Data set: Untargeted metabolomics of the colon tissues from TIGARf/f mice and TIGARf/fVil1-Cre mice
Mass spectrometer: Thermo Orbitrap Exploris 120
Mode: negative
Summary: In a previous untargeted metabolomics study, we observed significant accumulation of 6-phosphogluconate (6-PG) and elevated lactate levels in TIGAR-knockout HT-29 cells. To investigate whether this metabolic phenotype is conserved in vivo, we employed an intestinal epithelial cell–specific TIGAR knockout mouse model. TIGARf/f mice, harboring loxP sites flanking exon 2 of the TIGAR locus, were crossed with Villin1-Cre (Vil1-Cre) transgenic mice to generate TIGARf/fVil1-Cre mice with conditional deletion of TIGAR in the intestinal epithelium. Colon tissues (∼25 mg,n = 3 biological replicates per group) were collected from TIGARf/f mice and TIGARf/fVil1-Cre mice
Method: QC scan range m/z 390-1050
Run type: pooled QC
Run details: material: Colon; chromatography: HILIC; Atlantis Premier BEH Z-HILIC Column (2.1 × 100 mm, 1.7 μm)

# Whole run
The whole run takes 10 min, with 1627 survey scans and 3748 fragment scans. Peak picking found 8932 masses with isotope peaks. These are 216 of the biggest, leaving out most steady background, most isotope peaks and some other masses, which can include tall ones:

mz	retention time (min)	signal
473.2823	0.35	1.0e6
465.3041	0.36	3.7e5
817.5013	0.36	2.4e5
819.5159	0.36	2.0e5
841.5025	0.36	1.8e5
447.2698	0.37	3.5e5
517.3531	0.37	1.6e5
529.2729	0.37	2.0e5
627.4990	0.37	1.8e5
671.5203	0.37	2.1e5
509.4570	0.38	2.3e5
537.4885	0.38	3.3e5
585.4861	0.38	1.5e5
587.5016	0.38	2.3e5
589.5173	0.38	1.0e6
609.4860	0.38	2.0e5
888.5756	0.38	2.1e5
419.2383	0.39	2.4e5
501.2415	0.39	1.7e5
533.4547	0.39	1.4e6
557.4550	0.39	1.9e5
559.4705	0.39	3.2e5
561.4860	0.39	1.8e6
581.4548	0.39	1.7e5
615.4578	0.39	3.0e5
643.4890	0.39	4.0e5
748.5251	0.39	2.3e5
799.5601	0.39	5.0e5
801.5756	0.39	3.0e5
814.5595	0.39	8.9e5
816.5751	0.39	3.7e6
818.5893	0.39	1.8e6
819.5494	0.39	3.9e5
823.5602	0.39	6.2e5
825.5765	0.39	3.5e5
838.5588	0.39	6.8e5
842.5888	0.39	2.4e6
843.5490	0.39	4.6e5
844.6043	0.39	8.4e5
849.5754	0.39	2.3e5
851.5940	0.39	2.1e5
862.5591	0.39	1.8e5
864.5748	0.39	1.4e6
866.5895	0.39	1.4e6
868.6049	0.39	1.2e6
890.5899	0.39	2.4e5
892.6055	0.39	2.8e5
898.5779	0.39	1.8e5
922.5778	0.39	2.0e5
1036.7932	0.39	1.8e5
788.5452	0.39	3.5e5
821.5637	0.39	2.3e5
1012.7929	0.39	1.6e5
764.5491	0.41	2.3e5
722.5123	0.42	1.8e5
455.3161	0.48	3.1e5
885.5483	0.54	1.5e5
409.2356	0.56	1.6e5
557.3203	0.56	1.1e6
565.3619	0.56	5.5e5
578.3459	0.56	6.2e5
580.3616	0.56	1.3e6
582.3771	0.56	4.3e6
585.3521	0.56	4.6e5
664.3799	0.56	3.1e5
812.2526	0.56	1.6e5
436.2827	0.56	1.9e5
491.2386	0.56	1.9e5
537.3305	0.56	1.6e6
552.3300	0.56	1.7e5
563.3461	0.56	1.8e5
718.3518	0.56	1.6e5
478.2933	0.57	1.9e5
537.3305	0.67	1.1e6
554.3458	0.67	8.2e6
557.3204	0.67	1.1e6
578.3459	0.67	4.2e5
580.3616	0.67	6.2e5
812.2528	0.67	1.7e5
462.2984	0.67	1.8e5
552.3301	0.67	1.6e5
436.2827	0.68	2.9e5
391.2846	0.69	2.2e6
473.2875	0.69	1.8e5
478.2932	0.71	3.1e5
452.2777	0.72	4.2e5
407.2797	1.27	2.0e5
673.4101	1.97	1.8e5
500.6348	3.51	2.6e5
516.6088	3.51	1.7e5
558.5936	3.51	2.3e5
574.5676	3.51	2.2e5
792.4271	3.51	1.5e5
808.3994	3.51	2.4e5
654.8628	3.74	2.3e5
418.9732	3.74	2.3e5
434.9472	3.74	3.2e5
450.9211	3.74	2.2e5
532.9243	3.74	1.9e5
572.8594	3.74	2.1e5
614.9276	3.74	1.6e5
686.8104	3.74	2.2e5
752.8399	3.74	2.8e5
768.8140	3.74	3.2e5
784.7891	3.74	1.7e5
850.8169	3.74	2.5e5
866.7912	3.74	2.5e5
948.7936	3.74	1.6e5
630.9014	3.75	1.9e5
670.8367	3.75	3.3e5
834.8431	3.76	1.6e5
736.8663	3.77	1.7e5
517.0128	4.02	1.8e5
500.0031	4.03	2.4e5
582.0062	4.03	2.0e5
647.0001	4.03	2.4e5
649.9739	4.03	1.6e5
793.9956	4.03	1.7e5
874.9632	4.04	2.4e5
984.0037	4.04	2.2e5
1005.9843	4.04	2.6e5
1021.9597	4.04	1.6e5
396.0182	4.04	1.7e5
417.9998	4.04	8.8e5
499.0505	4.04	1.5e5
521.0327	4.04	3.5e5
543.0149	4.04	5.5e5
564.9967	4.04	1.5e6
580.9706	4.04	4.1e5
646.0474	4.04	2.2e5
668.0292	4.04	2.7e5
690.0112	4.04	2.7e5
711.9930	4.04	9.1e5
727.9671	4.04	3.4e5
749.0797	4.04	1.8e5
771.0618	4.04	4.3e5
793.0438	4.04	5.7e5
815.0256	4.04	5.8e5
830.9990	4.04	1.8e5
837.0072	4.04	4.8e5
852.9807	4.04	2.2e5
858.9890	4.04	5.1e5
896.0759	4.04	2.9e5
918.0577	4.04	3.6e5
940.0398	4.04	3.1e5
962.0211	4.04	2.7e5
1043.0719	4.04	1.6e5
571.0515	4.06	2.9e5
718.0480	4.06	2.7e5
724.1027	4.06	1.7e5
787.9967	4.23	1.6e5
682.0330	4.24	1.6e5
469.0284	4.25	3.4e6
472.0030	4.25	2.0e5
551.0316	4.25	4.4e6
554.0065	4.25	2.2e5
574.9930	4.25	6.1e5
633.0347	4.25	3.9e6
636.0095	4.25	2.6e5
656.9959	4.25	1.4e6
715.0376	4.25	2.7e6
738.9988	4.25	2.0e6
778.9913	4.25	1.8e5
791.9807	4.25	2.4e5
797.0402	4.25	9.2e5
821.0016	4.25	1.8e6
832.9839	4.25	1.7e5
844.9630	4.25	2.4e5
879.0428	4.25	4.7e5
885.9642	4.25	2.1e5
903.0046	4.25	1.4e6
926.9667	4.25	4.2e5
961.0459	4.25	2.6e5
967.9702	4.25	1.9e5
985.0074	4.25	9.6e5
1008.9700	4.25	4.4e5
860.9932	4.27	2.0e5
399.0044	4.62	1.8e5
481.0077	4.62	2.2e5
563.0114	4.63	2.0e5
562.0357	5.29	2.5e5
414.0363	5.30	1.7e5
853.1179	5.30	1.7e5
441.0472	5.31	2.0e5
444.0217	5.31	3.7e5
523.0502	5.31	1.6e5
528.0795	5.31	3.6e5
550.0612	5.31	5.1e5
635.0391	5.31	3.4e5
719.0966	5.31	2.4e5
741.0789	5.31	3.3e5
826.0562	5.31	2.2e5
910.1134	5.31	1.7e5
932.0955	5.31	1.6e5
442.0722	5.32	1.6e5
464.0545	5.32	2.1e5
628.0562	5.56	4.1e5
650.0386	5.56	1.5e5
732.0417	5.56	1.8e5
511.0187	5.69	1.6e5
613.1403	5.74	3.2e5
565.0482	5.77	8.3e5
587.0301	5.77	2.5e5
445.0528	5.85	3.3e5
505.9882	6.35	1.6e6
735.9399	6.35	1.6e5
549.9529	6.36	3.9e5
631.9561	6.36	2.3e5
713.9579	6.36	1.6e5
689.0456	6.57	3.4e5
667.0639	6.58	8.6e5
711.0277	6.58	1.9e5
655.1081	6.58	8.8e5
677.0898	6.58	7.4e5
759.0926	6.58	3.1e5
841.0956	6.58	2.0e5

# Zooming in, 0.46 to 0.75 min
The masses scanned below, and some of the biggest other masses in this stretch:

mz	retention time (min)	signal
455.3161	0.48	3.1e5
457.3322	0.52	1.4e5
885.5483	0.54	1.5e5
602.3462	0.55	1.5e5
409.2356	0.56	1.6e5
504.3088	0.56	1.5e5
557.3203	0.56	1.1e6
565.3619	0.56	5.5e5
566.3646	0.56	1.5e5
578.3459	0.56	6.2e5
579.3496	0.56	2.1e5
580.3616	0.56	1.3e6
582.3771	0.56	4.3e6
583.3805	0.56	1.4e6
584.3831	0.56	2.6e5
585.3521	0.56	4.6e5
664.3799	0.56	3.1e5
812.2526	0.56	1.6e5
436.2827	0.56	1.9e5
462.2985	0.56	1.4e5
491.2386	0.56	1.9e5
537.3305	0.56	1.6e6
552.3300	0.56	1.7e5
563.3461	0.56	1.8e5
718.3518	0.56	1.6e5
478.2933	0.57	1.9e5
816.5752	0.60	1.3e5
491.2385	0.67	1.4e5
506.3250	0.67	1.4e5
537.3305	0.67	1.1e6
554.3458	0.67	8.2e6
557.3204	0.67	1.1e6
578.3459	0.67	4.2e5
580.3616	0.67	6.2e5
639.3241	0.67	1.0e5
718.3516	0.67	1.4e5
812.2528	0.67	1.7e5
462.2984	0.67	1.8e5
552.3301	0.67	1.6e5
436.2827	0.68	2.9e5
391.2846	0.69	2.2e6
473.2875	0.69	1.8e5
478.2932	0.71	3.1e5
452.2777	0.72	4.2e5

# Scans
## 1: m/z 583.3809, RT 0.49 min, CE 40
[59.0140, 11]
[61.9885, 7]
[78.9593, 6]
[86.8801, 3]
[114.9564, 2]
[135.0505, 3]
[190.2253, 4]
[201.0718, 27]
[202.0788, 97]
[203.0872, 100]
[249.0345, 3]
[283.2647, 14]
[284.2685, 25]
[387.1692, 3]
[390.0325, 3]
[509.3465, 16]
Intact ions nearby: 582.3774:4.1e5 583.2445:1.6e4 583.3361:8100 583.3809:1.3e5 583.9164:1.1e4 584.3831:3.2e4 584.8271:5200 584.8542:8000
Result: Probably LPC 18:0, C26H54NO7P, as [M+CH3COO]-. What was isolated is the M+1 isotope of that ion.

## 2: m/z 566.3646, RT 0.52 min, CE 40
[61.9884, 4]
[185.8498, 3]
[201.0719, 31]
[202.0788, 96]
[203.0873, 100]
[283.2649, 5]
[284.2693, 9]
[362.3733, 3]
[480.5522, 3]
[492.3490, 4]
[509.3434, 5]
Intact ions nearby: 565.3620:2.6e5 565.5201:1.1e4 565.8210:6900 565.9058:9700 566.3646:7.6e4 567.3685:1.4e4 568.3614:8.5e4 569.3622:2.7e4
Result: Likely formula C27H55N2O8P ([M-H]-, ion C27H54N2O8P-). What was isolated is the M+1 isotope of that ion.

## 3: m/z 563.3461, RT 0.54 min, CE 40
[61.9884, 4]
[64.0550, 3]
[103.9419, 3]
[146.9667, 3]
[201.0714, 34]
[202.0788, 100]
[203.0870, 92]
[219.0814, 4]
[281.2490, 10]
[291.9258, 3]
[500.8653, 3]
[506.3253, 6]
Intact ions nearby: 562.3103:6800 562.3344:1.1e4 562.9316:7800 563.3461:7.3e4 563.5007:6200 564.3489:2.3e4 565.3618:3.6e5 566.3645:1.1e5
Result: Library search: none. Formula candidates: C27H52N2O8P- 0.25.

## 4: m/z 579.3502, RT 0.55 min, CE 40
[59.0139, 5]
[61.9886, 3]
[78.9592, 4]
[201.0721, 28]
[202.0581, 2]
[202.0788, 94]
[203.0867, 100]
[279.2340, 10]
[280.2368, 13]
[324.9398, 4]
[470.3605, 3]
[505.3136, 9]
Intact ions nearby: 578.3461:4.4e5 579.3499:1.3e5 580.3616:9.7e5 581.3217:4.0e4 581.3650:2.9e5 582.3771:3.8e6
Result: A weak lead: PS O-22:1, C28H54NO9P, [M-H]-. What was isolated is the M+1 isotope of that ion.

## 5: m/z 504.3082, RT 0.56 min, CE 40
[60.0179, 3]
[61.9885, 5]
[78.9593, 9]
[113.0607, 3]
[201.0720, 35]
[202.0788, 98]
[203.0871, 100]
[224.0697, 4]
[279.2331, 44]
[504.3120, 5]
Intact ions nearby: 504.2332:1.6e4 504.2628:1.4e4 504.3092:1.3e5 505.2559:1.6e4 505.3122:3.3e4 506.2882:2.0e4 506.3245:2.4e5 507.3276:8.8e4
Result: A weak lead: LPE 20:2, C25H48NO7P, [M-H]-.
Peak assignments: 504.3120 precursor | 279.2331 C18H31O2- | 78.9593 O3P-

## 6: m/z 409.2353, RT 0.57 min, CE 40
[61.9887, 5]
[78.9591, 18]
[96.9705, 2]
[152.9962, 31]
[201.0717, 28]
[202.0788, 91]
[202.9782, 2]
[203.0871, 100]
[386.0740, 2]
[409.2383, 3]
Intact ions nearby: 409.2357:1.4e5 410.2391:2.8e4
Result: Ion formula C19H38O7P-; adduct and structure open.

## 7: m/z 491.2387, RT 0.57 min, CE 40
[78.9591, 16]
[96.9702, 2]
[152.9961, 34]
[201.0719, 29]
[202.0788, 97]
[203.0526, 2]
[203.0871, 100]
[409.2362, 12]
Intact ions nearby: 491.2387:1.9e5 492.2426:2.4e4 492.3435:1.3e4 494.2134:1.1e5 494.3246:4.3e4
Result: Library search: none. Formula: undetermined.

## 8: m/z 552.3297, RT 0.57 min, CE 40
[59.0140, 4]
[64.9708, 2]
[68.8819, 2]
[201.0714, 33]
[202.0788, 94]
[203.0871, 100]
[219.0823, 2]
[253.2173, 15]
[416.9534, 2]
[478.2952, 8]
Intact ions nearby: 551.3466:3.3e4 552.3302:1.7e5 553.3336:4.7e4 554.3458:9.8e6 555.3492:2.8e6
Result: Tentative composition C26H51NO9P-. Likely class: Glycerophospholipids.
Peak assignments: 478.2952 C23H45NO7P- (C3H6O2 lost) | 253.2173 C16H29O2- | 59.0140 C2H3O2-

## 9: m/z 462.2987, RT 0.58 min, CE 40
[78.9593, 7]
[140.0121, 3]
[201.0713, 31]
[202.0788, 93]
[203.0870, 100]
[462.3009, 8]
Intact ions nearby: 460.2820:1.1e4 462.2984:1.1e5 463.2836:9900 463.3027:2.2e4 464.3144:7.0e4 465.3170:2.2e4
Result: Likely formula C23H46NO6P ([M-H]-, ion C23H45NO6P-). Likely class: Glycerophospholipids.
Peak assignments: 462.3009 precursor | 78.9593 O3P-

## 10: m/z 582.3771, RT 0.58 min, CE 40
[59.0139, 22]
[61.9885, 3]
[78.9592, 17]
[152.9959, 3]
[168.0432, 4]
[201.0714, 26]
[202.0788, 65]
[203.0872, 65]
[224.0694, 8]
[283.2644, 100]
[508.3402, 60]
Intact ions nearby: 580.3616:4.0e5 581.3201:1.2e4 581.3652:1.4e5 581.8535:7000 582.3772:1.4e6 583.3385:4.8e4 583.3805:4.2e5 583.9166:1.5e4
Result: Ion formula C28H57NO9P-; adduct and structure open. Likely class: Glycerophospholipids.
Peak assignments: 508.3402 C25H51NO7P- (C3H6O2 lost) | 283.2644 C18H35O2- | 224.0694 C7H15NO5P- | 168.0432 C4H11NO4P- | 78.9592 O3P- | 59.0139 C2H3O2-

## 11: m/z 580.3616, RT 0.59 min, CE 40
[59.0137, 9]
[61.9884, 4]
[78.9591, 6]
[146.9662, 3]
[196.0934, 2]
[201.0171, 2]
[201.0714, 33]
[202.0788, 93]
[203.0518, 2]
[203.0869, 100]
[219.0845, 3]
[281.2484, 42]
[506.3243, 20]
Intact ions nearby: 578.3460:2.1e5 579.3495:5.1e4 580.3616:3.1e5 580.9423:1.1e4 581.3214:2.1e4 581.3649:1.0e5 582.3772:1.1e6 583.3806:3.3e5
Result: A weak lead: LPC 18:1, C26H52NO7P, [M+CH3COO]-.
Peak assignments: 281.2484 C18H33O2- | 78.9591 O3P- | 59.0137 C2H3O2-

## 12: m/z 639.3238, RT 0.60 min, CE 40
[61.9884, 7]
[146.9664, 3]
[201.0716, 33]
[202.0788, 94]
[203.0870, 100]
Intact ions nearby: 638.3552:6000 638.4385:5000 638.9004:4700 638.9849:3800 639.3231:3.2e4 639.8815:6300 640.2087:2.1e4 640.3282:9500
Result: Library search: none. Formula candidates: C42H43N2O4- 0.09.

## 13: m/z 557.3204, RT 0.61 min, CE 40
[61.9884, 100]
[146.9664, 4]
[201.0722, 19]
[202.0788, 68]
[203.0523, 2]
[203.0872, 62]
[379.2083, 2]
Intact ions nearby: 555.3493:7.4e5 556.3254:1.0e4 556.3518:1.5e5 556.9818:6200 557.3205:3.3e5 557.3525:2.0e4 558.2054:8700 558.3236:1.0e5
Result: Formula only (level 4): ion C23H46FN4O10-; adduct uncertain.

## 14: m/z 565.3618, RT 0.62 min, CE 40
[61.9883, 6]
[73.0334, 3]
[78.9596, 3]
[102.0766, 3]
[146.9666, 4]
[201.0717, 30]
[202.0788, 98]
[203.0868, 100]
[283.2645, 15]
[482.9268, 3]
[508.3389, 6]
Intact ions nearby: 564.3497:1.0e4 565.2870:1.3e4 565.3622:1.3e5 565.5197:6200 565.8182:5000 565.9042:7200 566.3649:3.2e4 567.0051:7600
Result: Likely formula C27H55N2O8P ([M-H]-, ion C27H54N2O8P-).
Candidates for C27H55N2O8P [M-H]-, with the chance of each: CCCCCCCCCCCCCCCCCC(=O)OCC(COP(=O)([O-])OCC[N+](C)(C)C)OC(N)=O (in silico): 17% | none of these: 83%
Peak assignments: 283.2645 C18H35O2-

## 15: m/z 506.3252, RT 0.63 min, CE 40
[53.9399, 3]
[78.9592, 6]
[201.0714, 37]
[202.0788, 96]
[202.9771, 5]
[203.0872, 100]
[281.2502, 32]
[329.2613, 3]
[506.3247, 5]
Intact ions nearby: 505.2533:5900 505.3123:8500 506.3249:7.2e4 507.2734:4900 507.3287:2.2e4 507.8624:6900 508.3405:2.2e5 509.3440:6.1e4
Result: Tentative composition C25H49NO7P-. Another ion of the same compound would help confirm this.
Peak assignments: 506.3247 precursor | 78.9592 O3P-

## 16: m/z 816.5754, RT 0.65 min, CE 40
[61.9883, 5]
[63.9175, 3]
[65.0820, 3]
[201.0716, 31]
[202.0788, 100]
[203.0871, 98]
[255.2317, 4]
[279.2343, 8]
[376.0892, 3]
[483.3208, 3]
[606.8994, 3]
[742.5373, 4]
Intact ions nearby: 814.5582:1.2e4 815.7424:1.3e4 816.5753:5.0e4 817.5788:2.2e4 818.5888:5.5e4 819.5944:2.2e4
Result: [M+CH3COO]- of PC 34:2, C42H80NO8P.

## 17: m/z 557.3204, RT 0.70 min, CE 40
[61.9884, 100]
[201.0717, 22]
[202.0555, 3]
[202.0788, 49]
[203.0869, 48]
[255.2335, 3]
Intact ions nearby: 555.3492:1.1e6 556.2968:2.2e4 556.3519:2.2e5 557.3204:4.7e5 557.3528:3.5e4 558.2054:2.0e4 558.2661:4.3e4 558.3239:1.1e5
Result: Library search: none. Formula candidates: C24H50N2O10P- 0.22.

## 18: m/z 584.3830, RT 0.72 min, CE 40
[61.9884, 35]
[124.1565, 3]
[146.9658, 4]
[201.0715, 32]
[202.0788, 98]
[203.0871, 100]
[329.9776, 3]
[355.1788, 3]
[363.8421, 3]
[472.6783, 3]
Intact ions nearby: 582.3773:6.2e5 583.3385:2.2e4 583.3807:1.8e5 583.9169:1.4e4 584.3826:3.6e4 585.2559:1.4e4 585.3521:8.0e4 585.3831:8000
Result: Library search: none. Formula candidates: C30H55N3O6P- 0.10.

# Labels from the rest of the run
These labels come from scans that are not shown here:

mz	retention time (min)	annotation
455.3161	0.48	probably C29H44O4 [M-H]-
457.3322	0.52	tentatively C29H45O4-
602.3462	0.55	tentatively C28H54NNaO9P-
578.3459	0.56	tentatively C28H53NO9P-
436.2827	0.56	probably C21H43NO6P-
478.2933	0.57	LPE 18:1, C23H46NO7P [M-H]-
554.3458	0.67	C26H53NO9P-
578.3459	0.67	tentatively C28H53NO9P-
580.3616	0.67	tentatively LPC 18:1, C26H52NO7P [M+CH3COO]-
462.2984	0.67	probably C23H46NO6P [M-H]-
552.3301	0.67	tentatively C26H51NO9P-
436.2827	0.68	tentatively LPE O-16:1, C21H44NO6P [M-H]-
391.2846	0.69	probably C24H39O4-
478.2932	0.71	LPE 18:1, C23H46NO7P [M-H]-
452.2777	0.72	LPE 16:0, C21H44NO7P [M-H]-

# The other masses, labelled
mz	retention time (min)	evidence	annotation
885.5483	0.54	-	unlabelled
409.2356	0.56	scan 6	probably C19H38O7P-
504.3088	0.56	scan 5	tentatively LPE 20:2, C25H48NO7P [M-H]-
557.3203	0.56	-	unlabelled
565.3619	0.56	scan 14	probably C27H55N2O8P [M-H]-
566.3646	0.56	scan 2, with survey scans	probably an isotope peak of 565.3619
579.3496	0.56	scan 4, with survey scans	probably an isotope peak of 578.3459
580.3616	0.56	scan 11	tentatively LPC 18:1, C26H52NO7P [M+CH3COO]-
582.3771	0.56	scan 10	C28H57NO9P-
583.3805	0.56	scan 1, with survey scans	probably an isotope peak of 582.3771
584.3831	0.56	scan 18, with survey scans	probably an isotope peak of 582.3771
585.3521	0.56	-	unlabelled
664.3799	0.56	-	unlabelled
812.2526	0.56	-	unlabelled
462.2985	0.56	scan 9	probably C23H46NO6P [M-H]-
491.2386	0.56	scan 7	unlabelled
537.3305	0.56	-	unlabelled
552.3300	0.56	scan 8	tentatively C26H51NO9P-
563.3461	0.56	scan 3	unlabelled
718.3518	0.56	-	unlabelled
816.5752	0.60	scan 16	PC 34:2, C42H80NO8P [M+CH3COO]-
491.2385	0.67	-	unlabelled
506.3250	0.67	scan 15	tentatively C25H49NO7P-
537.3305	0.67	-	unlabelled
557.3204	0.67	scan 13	C23H46FN4O10-
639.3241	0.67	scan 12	unlabelled
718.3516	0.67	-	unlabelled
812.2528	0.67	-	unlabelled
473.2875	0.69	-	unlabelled